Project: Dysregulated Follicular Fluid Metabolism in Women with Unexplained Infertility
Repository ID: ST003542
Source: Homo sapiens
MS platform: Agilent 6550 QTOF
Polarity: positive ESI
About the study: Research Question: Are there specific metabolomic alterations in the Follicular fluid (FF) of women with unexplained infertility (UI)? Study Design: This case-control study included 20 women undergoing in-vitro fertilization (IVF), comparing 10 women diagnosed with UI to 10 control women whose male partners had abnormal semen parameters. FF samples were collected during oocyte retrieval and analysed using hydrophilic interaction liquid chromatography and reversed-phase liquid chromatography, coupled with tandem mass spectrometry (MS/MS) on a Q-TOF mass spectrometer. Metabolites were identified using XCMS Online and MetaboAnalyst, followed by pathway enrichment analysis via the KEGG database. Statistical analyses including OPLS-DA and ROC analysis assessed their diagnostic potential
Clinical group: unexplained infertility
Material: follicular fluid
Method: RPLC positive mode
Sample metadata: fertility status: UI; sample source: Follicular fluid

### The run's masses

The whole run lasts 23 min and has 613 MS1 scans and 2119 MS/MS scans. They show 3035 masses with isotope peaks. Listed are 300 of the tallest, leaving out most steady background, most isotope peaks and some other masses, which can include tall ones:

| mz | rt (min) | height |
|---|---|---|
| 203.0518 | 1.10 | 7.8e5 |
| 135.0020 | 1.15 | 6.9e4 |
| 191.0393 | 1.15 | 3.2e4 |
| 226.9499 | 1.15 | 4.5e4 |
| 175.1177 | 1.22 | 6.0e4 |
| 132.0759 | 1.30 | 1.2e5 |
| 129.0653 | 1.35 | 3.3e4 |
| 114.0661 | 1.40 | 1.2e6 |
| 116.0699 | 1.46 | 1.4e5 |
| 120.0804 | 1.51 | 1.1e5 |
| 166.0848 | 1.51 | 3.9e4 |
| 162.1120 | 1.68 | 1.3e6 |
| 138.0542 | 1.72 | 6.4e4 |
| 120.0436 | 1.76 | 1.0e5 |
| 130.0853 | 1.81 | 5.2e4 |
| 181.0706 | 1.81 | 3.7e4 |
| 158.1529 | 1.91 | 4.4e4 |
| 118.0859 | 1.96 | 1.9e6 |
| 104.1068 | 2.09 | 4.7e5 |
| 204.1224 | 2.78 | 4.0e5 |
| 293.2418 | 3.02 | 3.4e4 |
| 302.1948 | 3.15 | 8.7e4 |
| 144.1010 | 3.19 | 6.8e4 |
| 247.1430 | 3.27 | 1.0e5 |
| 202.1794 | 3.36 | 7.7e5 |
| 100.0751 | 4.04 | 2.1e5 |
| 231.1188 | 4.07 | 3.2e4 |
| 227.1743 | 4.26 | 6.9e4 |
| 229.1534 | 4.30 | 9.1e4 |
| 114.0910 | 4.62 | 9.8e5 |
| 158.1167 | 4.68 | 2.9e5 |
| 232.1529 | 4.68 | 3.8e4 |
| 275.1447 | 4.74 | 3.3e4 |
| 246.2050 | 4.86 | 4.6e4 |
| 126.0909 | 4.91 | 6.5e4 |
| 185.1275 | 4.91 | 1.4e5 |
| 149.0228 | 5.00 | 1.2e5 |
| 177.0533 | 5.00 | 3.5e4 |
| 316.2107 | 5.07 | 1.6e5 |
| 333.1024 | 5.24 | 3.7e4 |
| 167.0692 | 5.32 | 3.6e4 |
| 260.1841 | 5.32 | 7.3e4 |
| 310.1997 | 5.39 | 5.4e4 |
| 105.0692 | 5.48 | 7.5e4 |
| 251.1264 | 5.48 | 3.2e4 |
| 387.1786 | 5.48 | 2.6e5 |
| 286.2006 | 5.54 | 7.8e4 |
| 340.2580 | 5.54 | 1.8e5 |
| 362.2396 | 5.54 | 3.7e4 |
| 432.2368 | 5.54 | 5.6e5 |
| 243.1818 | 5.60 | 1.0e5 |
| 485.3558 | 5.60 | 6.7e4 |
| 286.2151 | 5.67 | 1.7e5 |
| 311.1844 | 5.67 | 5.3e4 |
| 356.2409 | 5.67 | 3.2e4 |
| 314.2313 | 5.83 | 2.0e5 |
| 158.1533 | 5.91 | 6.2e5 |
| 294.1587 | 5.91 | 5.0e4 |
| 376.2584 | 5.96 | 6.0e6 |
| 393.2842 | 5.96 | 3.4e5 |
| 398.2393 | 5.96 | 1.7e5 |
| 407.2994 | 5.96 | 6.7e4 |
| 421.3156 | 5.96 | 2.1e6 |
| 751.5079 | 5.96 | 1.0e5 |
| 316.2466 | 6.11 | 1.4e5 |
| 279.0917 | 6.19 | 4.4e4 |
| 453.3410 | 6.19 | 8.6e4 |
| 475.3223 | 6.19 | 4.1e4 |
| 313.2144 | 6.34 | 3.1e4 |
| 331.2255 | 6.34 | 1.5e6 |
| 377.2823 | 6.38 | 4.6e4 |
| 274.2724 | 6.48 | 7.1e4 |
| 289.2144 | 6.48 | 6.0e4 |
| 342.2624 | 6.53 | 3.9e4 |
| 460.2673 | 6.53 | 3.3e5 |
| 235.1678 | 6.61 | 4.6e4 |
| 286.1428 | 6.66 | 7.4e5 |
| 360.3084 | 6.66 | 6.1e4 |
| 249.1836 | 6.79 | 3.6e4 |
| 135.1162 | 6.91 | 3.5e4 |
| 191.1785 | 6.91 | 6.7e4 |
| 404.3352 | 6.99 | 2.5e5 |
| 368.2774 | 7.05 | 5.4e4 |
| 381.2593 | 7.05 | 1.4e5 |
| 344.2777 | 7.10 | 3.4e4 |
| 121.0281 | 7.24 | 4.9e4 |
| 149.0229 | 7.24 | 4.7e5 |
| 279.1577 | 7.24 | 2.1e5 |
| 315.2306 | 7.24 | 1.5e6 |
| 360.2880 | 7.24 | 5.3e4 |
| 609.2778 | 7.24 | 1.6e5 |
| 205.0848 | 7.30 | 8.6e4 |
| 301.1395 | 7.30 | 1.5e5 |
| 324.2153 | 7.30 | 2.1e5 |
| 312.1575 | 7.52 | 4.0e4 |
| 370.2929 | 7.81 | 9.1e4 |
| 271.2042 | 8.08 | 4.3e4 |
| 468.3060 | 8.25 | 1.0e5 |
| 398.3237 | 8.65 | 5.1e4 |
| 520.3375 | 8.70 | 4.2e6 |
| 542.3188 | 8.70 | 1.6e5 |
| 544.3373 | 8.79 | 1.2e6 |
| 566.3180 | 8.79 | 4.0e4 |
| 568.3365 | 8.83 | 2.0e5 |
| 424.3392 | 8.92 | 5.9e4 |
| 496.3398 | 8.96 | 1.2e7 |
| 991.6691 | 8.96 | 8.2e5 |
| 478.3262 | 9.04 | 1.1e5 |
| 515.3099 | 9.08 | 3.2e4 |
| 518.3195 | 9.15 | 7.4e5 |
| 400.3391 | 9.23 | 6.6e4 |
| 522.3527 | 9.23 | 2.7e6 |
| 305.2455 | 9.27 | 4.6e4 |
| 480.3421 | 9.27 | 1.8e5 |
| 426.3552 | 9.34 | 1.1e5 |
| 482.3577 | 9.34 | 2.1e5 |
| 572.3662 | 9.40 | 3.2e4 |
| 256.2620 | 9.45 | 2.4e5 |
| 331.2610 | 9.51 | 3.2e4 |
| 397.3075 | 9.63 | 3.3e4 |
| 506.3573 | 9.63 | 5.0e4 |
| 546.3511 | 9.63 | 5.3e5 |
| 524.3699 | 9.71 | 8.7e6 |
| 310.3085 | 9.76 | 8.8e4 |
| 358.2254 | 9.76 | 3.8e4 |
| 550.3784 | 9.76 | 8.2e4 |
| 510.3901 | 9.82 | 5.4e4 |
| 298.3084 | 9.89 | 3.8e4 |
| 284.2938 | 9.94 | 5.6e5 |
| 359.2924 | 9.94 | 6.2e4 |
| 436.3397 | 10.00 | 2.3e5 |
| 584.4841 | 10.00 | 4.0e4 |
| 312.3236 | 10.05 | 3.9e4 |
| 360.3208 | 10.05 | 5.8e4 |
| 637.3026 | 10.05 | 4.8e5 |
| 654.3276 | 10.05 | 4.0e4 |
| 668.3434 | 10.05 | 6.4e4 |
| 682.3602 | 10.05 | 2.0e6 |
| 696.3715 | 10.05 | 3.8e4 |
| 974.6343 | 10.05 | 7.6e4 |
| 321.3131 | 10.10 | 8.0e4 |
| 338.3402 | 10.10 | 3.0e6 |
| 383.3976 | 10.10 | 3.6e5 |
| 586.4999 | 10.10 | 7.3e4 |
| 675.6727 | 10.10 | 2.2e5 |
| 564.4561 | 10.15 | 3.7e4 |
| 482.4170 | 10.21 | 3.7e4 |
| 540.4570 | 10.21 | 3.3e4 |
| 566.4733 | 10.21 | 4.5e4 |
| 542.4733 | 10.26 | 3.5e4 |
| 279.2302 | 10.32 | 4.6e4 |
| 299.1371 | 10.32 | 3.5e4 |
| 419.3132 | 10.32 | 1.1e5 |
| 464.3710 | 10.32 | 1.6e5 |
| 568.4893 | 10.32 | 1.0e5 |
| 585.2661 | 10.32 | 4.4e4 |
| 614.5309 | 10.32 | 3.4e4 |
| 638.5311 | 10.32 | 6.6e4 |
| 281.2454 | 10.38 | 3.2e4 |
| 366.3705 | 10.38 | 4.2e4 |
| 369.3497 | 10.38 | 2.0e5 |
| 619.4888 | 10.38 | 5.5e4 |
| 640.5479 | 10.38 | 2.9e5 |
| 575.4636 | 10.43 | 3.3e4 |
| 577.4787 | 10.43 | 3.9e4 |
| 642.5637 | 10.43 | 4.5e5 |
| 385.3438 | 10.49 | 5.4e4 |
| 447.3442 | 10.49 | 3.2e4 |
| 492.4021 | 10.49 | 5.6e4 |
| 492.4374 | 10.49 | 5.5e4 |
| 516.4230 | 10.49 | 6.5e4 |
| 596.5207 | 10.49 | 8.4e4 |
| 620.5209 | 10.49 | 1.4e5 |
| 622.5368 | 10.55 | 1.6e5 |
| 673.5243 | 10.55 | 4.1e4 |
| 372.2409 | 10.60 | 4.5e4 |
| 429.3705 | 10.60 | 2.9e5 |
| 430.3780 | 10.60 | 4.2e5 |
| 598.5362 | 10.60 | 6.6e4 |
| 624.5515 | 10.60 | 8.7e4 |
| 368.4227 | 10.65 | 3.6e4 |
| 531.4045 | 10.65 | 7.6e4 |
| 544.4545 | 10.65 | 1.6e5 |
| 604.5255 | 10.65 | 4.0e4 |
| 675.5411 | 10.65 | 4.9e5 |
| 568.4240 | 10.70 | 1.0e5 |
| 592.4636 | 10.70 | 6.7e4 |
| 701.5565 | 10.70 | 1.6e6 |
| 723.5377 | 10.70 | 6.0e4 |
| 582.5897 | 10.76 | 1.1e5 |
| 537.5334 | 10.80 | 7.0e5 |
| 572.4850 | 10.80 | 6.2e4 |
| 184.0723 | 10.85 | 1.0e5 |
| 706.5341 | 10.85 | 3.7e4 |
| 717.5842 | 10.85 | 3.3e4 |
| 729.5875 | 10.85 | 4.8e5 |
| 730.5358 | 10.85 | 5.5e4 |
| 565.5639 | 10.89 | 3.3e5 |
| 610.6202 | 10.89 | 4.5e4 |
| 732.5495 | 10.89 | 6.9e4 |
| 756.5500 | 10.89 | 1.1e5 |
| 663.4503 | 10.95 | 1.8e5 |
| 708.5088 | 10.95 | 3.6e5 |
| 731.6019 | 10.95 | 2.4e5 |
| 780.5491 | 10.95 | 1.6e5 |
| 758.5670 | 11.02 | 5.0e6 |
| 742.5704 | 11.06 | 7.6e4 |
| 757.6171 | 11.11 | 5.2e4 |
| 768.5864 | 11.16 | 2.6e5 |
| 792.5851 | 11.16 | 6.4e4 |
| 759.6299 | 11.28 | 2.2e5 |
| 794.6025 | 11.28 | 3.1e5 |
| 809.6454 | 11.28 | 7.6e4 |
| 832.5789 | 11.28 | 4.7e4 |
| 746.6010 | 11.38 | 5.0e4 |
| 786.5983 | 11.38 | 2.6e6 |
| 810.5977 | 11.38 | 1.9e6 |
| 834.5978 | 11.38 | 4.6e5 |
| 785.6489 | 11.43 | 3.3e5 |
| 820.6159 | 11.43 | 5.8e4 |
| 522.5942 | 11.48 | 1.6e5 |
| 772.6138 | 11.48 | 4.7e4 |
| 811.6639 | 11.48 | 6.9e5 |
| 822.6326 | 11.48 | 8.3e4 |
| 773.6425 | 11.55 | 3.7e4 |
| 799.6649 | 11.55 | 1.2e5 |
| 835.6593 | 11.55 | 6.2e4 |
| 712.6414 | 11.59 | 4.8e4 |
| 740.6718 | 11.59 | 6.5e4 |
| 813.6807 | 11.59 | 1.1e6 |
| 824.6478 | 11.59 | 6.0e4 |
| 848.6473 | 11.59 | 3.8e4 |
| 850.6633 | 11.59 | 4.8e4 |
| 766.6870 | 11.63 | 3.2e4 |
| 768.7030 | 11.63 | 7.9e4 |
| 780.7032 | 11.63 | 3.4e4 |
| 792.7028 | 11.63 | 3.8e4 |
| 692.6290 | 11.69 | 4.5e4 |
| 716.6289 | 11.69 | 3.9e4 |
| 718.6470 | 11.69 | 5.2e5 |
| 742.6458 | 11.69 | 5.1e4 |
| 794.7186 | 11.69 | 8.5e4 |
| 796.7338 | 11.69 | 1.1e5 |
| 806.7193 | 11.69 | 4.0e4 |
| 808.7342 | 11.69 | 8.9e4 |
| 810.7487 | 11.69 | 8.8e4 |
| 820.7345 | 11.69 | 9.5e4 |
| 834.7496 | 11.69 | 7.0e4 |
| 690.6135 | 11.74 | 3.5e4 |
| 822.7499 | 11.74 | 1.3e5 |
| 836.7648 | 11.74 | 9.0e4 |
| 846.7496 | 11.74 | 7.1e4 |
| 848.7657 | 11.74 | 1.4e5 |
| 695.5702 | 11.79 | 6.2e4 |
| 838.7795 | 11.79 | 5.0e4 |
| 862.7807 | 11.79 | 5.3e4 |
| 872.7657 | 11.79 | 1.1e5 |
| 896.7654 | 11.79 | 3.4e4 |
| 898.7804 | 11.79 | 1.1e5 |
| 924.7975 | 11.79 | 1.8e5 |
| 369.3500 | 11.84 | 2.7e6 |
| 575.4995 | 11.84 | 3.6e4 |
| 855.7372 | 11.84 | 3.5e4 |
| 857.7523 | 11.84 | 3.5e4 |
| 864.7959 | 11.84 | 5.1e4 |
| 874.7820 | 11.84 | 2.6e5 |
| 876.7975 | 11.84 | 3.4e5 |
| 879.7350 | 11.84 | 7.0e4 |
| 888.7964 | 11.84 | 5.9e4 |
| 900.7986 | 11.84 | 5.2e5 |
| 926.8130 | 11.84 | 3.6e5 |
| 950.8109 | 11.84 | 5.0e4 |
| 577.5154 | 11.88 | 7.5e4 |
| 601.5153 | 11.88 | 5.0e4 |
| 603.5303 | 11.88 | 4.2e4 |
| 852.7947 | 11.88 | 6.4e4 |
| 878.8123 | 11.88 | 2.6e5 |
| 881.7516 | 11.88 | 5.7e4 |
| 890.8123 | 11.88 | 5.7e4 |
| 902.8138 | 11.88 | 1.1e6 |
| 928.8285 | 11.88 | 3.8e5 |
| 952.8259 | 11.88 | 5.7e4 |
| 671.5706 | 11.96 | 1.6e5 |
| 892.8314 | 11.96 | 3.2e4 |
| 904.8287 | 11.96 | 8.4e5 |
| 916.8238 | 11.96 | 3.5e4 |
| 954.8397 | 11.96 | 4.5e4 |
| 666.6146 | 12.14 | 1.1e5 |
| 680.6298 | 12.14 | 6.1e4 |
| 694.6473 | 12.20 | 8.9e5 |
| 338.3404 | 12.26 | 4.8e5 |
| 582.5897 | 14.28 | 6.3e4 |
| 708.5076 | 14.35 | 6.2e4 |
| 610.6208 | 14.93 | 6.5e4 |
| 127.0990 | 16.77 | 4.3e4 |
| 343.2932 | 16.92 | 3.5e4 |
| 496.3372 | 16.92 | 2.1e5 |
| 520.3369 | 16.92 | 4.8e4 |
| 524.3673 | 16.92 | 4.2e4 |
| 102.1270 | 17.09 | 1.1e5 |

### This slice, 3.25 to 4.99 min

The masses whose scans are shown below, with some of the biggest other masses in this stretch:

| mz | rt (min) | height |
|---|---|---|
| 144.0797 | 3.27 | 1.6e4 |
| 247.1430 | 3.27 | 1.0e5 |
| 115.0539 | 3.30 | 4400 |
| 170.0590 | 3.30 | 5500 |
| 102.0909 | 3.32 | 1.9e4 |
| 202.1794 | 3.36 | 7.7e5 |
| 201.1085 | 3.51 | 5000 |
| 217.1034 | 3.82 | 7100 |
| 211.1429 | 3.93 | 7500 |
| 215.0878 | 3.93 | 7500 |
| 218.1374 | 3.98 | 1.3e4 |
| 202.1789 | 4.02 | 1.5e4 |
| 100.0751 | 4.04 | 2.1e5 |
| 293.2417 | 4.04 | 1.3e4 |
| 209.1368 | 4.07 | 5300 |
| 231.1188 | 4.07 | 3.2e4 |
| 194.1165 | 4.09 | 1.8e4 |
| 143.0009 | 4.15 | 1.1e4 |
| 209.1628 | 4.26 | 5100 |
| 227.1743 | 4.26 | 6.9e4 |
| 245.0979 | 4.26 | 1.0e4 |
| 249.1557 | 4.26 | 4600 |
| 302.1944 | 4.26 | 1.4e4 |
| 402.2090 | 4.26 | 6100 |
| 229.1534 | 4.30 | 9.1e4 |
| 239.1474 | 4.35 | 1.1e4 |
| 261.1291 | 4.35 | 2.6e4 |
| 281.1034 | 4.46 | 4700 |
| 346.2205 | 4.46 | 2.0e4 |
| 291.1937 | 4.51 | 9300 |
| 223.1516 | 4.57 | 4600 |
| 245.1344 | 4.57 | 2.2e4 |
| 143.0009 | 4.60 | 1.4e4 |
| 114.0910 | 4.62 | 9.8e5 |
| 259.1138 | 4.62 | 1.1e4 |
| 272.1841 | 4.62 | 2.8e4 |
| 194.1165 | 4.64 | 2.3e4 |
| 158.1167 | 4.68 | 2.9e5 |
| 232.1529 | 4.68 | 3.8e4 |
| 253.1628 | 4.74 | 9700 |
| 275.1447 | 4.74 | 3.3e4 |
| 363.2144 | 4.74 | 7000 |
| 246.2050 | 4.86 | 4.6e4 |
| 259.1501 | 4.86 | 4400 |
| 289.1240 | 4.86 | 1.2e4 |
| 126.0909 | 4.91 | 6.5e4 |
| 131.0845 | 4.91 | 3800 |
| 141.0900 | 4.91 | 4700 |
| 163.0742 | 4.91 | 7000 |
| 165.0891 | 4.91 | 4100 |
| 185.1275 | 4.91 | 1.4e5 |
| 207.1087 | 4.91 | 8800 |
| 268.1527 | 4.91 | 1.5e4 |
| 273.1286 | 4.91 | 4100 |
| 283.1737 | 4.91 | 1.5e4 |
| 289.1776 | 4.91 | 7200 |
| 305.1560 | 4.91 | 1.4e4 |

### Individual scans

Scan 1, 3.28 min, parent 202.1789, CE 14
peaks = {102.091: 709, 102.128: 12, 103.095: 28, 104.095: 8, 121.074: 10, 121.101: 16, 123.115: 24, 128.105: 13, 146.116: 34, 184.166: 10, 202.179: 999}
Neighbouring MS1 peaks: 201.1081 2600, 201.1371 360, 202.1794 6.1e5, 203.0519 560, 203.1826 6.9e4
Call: [M+H]+ of C11H23NO2, probably 4-Hydroxy-1-(2-hydroxyethyl)-2,2,6,6-tetramethylpiperidine, CC1(C)CC(O)CC(C)(C)N1CCO. Estimated probability 0.71. Likely class: Piperidines.
Chance of each structure for C11H23NO2 [M+H]+: 4-Hydroxy-1-(2-hydroxyethyl)-2,2,6,6-tetramethylpiperidine, CC1(C)CC(O)CC(C)(C)N1CCO (0.71); 1-(2-hydroxyethyl)-2,2,5,6-tetramethylpiperidin-4-ol, CC1C(O)CC(C)(C)N(CCO)C1C (0.03); other (0.26)
Assigned peaks: 102.091 = C5H12NO+; 146.116 = C7H16NO2+ (C4H8 lost); 202.179 = C11H24NO2+ precursor

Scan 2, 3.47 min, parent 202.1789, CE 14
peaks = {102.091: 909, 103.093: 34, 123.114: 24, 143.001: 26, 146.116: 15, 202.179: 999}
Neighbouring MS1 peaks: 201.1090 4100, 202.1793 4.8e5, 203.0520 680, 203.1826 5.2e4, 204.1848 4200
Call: [M+H]+ of C11H23NO2, probably 4-Hydroxy-1-(2-hydroxyethyl)-2,2,6,6-tetramethylpiperidine, CC1(C)CC(O)CC(C)(C)N1CCO. Estimated probability 0.71. Likely class: Piperidines.
Chance of each structure for C11H23NO2 [M+H]+: 4-Hydroxy-1-(2-hydroxyethyl)-2,2,6,6-tetramethylpiperidine, CC1(C)CC(O)CC(C)(C)N1CCO (0.71); 1-(2-hydroxyethyl)-2,2,5,6-tetramethylpiperidin-4-ol, CC1C(O)CC(C)(C)N(CCO)C1C (0.03); other (0.26)
Assigned peaks: 102.091 = C5H12NO+; 202.179 = C11H24NO2+ precursor

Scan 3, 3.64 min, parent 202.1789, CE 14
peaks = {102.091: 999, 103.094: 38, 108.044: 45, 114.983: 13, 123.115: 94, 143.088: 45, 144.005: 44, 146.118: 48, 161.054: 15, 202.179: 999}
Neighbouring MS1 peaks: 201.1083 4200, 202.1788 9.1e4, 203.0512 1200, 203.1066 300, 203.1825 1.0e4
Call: Tentative composition C11H24NO2+. This spectrum alone may not be enough to confirm it. Estimated probability 0.84.
Chance of each structure for C11H23NO2 [M+H]+: 4-Hydroxy-1-(2-hydroxyethyl)-2,2,6,6-tetramethylpiperidine, CC1(C)CC(O)CC(C)(C)N1CCO (0.44); 1-(2-hydroxyethyl)-2,2,5,6-tetramethylpiperidin-4-ol, CC1C(O)CC(C)(C)N(CCO)C1C (0.03); 1-hydroxy-2,2,6-trimethyl-6-propylpiperidin-4-ol, CCCC1(C)CC(O)CC(C)(C)N1O (0.03); other (0.50)
Assigned peaks: 102.091 = C5H12NO+; 123.115 = C9H15+; 202.179 = C11H24NO2+ precursor

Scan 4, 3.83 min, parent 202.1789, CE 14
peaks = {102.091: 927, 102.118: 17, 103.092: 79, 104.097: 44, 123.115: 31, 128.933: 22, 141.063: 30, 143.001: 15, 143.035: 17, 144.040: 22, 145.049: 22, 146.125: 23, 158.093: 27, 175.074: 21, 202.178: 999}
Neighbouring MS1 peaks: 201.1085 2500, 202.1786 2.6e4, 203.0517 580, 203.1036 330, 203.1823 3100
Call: Tentative composition C11H24NO2+. A better scan would help confirm this. Estimated probability 0.84.
Assigned peaks: 102.091 = C5H12NO+; 202.178 = C11H24NO2+ precursor

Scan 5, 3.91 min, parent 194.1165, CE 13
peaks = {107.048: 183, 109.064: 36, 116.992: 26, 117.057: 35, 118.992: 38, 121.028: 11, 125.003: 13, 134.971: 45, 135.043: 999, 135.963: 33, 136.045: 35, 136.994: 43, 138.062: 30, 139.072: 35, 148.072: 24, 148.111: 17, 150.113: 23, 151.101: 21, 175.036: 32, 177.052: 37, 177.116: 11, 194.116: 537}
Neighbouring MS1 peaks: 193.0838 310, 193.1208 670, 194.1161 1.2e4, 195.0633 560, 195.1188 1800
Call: The ion is C11H16NO2+. A better scan would help confirm this. Estimated probability 0.98.
Assigned peaks: 107.048 = C7H7O+ (C4H9NO lost); 135.043 = C8H7O2+ (C3H9N lost); 194.116 = C11H16NO2+ precursor

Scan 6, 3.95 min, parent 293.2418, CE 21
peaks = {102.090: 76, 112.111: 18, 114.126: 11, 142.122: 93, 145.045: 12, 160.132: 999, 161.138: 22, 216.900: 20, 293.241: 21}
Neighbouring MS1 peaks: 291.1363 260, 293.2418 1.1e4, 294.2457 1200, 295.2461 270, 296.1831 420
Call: Edetol, CC(O)CN(CCN(CC(C)O)CC(C)O)CC(C)O or a close isomer (C14H32N2O4, [M+H]+). Estimated probability 0.96. Likely class: Organonitrogen compounds.
Chance of each structure for C14H32N2O4 [M+H]+: Edetol, CC(O)CN(CCN(CC(C)O)CC(C)O)CC(C)O (0.47); other (0.53)
Assigned peaks: 102.090 = C5H12NO+; 142.122 = C8H16NO+; 160.132 = C8H18NO2+; 293.241 = C14H33N2O4+ precursor

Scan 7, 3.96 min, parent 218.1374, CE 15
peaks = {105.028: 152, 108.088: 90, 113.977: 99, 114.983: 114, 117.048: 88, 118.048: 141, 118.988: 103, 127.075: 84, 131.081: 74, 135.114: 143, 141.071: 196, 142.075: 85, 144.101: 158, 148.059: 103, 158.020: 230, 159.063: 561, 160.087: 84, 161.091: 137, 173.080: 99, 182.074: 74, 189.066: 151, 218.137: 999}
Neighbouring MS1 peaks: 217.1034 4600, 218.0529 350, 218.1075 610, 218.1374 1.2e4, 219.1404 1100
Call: Tentative composition C10H20NO4+. Much of the strong signal is not assigned to this ion.

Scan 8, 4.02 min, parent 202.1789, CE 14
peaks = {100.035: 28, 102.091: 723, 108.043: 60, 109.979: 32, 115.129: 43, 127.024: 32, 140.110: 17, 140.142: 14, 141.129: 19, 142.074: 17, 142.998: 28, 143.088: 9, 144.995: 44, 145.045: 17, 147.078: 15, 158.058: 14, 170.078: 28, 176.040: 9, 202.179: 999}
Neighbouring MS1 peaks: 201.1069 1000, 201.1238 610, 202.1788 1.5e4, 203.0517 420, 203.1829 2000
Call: Tentative composition C11H24NO2+. Estimated probability 0.86.
Chance of each structure for C11H23NO2 [M+H]+: 4-Hydroxy-1-(2-hydroxyethyl)-2,2,6,6-tetramethylpiperidine, CC1(C)CC(O)CC(C)(C)N1CCO (0.12); other (0.88)
Assigned peaks: 102.091 = C5H12NO+; 202.179 = C11H24NO2+ precursor

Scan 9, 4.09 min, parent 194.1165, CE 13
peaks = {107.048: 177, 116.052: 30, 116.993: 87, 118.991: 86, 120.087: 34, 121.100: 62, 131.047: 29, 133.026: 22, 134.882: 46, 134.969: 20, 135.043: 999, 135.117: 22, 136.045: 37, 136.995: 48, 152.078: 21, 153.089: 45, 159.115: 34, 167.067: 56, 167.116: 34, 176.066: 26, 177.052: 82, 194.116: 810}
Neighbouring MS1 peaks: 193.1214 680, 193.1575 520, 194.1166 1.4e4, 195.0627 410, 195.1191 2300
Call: The ion is C11H16NO2+. Estimated probability 1.00.
Assigned peaks: 107.048 = C7H7O+ (C4H9NO lost); 121.100 = C9H13+ (C2H3NO2 lost); 135.043 = C8H7O2+ (C3H9N lost); 194.116 = C11H16NO2+ precursor

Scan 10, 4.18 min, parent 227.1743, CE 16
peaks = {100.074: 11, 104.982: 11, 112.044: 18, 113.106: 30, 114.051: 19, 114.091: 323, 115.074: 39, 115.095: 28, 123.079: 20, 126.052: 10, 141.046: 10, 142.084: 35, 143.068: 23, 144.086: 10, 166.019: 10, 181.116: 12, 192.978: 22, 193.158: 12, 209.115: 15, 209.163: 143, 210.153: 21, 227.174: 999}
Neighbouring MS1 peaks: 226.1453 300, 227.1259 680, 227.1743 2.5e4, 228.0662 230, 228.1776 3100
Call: Tentative composition C12H23N2O2+. This spectrum alone may not be enough to confirm it. Estimated probability 0.83.
Assigned peaks: 113.106 = C6H13N2+; 114.091 = C6H12NO+; 115.074 = C6H11O2+; 123.079 = C8H11O+; 209.163 = C12H21N2O+ (H2O lost); 227.174 = C12H23N2O2+ precursor

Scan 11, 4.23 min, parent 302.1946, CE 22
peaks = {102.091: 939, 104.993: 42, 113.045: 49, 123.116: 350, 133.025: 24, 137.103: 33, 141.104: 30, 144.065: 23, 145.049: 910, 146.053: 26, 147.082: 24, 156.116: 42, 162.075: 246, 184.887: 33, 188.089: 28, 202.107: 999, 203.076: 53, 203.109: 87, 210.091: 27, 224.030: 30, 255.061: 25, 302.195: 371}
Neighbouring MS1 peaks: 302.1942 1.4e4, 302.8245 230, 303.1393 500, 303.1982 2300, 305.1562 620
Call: [M+H]+ of C15H27NO5; best candidate, uncertain: CC1(C)CC(O)CC(C)(C)N1CCOC(=O)CCC(=O)O. Estimated probability 0.56.
Chance of each structure for C15H27NO5 [M+H]+: CC1(C)CC(O)CC(C)(C)N1CCOC(=O)CCC(=O)O (0.56); CC1(C)CC(OC(=O)CCC(=O)O)CC(C)(C)N1CCO (0.05); other (0.39)
Assigned peaks: 102.091 = C5H12NO+; 123.116 = C9H15+; 145.049 = C6H9O4+; 162.075 = C6H12NO4+; 202.107 = C9H16NO4+; 302.195 = C15H28NO5+ precursor

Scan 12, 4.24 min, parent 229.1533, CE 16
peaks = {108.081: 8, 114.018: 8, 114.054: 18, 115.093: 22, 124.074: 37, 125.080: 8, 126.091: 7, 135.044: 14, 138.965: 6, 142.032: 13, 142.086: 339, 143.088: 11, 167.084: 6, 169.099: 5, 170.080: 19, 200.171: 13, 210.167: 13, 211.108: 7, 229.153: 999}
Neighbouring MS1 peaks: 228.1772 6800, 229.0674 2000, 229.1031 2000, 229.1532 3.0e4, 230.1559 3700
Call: Tentative composition C11H21N2O3+. This spectrum alone may not be enough to confirm it. Estimated probability 0.72.
Chance of each structure for C11H20N2O3 [M+H]+: Tmap, CC(C(=O)N1CCCC1C(=O)[O-])[N+](C)(C)C (0.44); other (0.56)
Assigned peaks: 114.054 = C5H8NO2+; 124.074 = C7H10NO+; 142.086 = C7H12NO2+ (C4H9NO lost); 170.080 = C8H12NO3+ (C3H9N lost); 229.153 = C11H21N2O3+ precursor

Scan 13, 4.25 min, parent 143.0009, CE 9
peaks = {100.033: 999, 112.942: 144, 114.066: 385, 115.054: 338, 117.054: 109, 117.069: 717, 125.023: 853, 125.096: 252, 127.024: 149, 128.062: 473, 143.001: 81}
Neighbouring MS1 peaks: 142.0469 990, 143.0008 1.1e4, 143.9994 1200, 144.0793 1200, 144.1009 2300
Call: No confident match or formula.

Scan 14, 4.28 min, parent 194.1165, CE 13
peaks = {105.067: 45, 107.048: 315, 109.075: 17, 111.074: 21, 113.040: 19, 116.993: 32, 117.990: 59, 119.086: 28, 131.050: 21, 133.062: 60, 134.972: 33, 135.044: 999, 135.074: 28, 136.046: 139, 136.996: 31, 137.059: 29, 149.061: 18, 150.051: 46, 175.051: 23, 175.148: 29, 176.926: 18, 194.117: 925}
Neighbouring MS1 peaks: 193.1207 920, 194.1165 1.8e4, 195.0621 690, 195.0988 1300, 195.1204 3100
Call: The ion is C11H16NO2+. A better scan would help confirm this. Estimated probability 0.98.
Assigned peaks: 107.048 = C7H7O+ (C4H9NO lost); 135.044 = C8H7O2+ (C3H9N lost); 194.117 = C11H16NO2+ precursor

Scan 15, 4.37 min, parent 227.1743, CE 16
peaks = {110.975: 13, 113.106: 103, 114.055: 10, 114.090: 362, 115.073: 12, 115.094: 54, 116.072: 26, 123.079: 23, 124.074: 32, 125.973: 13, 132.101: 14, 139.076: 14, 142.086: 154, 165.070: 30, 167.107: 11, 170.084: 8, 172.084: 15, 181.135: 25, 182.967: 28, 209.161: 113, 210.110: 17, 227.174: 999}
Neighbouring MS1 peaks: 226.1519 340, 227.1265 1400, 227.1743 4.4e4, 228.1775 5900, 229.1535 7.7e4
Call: Tentative composition C12H23N2O2+. This spectrum alone may not be enough to confirm it. Estimated probability 0.83.
Assigned peaks: 114.090 = C6H12NO+; 123.079 = C8H11O+; 124.074 = C7H10NO+; 142.086 = C7H12NO2+ (C5H11N lost); 227.174 = C12H23N2O2+ precursor

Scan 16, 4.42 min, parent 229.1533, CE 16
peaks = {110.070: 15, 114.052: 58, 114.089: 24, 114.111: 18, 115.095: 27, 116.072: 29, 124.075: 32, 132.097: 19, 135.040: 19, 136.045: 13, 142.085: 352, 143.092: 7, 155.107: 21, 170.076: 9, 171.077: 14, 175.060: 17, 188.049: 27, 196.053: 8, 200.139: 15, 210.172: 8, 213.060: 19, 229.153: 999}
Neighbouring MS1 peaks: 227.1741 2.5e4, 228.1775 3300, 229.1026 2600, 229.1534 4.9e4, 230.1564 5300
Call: Tentative composition C11H21N2O3+. This spectrum alone may not be enough to confirm it. Estimated probability 0.78.
Chance of each structure for C11H20N2O3 [M+H]+: Tmap, CC(C(=O)N1CCCC1C(=O)[O-])[N+](C)(C)C (0.50); other (0.50)
Assigned peaks: 124.075 = C7H10NO+; 142.085 = C7H12NO2+ (C4H9NO lost); 229.153 = C11H21N2O3+ precursor

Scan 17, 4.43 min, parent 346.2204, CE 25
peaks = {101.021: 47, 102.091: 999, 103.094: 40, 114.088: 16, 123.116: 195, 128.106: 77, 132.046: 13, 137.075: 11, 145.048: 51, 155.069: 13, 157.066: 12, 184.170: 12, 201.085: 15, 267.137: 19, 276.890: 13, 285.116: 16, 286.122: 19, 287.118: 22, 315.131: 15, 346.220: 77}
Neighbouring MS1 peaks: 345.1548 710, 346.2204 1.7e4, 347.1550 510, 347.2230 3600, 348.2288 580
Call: Likely formula C17H31NO6 ([M+H]+, ion C17H32NO6+). Estimated probability 0.97.
Chance of each structure for C17H31NO6 [M+H]+: CC1(C)CC(OC(=O)CCC(=O)OCCO)CC(C)(C)N1CCO (in silico) (0.16); CC1(C)CC(OCCOC(=O)CCC(=O)O)CC(C)(C)N1CCO (in silico) (0.05); other (0.79)
Assigned peaks: 102.091 = C5H12NO+; 123.116 = C9H15+; 128.106 = C7H14NO+; 145.048 = C6H9O4+; 346.220 = C17H32NO6+ precursor

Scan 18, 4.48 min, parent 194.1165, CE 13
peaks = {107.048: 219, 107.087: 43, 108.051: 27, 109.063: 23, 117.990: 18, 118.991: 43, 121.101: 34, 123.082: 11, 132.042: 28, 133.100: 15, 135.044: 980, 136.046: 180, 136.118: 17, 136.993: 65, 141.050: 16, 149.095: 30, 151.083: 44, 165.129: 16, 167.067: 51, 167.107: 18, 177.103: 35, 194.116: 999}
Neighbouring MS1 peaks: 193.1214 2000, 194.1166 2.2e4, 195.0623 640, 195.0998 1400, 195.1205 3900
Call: The ion is C11H16NO2+. Estimated probability 0.99.
Assigned peaks: 107.048 = C7H7O+ (C4H9NO lost); 135.044 = C8H7O2+ (C3H9N lost); 194.116 = C11H16NO2+ precursor

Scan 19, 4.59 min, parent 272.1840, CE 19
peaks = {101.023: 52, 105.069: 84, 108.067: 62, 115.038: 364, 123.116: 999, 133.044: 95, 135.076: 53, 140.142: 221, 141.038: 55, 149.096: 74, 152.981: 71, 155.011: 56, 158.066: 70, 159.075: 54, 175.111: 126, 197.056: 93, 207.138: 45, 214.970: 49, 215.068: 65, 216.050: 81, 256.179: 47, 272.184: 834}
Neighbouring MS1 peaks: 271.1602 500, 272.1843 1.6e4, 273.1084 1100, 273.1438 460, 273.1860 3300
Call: Tentative composition C14H26NO4+. Estimated probability 0.60.
Assigned peaks: 101.023 = C4H5O3+; 105.069 = C8H9+; 115.038 = C5H7O3+; 123.116 = C9H15+; 140.142 = C9H18N+; 149.096 = C10H13O+; 175.111 = C12H15O+; 272.184 = C14H26NO4+ precursor

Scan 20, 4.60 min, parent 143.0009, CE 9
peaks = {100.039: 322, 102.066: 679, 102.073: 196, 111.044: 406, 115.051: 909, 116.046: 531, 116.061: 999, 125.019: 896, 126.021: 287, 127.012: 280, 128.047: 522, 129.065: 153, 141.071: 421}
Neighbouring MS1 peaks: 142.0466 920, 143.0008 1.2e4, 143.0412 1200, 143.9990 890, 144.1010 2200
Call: Unassigned.

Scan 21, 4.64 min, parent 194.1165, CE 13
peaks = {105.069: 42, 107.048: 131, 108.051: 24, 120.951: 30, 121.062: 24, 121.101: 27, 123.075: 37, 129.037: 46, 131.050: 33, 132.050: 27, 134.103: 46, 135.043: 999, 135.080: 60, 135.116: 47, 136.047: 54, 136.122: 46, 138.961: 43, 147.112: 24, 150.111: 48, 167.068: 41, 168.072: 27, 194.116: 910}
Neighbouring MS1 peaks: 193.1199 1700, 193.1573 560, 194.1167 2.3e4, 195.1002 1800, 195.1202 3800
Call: The ion is C11H16NO2+. A better scan would help confirm this. Estimated probability 0.97.
Assigned peaks: 105.069 = C8H9+ (C3H7NO2 lost); 107.048 = C7H7O+ (C4H9NO lost); 135.043 = C8H7O2+ (C3H9N lost); 135.080 = C9H11O+ (C2H5NO lost); 135.116 = C10H15+ (CHNO2 lost); 194.116 = C11H16NO2+ precursor

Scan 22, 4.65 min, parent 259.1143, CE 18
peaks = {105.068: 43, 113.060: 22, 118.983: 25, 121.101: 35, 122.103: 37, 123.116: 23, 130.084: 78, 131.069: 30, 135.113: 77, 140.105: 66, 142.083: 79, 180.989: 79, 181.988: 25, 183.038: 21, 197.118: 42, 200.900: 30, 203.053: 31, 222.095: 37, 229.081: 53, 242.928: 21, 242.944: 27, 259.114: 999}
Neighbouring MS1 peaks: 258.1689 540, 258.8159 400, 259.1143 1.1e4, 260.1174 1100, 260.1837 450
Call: Small ions: 131.069 C6H11O3+, 121.101 C9H13+.

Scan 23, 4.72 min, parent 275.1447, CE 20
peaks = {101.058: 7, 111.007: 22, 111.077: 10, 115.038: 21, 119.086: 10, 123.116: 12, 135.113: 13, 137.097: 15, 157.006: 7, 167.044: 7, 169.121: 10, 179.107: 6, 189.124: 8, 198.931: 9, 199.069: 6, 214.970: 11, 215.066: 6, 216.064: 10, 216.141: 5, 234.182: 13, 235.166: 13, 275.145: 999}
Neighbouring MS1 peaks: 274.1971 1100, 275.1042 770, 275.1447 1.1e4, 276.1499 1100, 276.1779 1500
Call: Small ions: 123.116 C9H15+.

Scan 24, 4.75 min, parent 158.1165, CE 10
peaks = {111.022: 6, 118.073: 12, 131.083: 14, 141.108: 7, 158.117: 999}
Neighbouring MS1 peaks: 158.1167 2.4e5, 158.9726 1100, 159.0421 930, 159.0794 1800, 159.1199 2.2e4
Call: The ion is C8H16NO2+.

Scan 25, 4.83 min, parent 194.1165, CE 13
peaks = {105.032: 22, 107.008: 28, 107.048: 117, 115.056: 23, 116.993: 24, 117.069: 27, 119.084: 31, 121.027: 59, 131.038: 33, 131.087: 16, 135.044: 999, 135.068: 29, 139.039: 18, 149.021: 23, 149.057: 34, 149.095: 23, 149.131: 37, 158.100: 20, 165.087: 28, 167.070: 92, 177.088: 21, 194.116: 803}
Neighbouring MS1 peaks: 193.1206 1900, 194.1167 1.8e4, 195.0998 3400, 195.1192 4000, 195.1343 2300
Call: Neutral losses: C3H9N to 135.044.

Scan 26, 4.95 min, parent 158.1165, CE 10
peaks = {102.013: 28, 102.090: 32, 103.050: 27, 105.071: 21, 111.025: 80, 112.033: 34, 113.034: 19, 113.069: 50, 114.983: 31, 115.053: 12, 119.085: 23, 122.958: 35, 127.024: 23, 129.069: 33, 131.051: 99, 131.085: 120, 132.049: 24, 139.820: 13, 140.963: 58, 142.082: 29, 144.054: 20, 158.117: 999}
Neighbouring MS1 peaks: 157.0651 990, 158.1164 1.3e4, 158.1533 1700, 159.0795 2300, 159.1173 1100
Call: Unassigned.

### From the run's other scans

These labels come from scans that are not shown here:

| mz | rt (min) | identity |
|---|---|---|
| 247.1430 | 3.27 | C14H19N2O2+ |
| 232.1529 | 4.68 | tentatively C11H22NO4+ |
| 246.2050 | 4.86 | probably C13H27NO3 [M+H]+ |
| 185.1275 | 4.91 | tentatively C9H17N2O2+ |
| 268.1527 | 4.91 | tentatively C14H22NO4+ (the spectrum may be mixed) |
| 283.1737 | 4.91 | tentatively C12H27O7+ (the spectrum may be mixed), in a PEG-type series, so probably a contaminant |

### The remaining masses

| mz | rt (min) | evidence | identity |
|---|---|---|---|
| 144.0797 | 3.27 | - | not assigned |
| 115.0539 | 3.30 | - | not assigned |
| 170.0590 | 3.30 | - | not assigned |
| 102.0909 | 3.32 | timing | probably an in-source fragment of the molecule that gives 202.1794 (C11H23NO2), usually a lab contaminant |
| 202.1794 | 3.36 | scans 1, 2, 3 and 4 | likely 4-Hydroxy-1-(2-hydroxyethyl)-2,2,6,6-tetramethylpiperidine, C11H23NO2 [M+H]+, usually a lab contaminant |
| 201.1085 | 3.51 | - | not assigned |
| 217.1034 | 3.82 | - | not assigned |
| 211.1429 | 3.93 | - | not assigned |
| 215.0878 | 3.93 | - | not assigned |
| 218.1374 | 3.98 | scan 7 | tentatively C10H20NO4+ (the spectrum may be mixed) |
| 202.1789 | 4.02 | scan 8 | tentatively C11H24NO2+ |
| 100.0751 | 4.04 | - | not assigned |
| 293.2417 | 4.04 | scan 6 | Edetol or an isomer, C14H32N2O4 [M+H]+, usually a lab contaminant |
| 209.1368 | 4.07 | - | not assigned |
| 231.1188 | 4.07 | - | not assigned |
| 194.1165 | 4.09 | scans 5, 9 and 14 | probably C11H16NO2+ |
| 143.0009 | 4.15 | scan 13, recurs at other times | not assigned (perhaps background, or a peak's tail) |
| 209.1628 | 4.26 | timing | probably an in-source fragment of the molecule that gives 227.1743 (tentatively C12H23N2O2+) |
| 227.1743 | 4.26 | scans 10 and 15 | tentatively C12H23N2O2+ |
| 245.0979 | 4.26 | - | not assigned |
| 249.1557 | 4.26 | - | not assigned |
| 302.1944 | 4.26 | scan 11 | tentatively CC1(C)CC(O)CC(C)(C)N1CCOC(=O)CCC(=O)O, C15H27NO5 [M+H]+, usually a lab contaminant |
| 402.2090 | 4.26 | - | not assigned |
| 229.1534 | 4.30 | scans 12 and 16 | tentatively C11H21N2O3+ |
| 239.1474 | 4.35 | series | probably a PEG-type polymer or detergent, in a series 44.026 Da apart in neutral mass |
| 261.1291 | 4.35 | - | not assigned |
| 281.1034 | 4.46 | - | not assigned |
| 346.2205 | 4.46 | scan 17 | probably C17H31NO6 [M+H]+ |
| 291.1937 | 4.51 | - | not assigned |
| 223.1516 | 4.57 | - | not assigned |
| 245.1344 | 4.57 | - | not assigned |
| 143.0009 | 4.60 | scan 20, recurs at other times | not assigned (perhaps background, or a peak's tail) |
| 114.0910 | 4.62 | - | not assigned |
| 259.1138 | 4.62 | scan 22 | not assigned |
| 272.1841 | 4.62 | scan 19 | tentatively C14H26NO4+ |
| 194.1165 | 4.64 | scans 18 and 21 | C11H16NO2+ |
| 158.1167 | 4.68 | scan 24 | probably C8H16NO2+ |
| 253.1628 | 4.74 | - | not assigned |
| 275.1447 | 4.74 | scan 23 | not assigned |
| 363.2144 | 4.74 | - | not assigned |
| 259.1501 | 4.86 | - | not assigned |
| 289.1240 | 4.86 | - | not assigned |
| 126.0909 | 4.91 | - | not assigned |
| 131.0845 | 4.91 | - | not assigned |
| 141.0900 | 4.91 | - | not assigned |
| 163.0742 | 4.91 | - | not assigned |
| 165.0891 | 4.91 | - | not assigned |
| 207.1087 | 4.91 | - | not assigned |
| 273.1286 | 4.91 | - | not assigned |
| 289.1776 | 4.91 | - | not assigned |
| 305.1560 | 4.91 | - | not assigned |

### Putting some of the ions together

- At 3.36 min, 2 masses probably come from one molecule, likely 4-Hydroxy-1-(2-hydroxyethyl)-2,2,6,6-tetramethylpiperidine (C11H23NO2), usually a lab contaminant: 202.1794 [M+H]+ and 102.0909 fragment.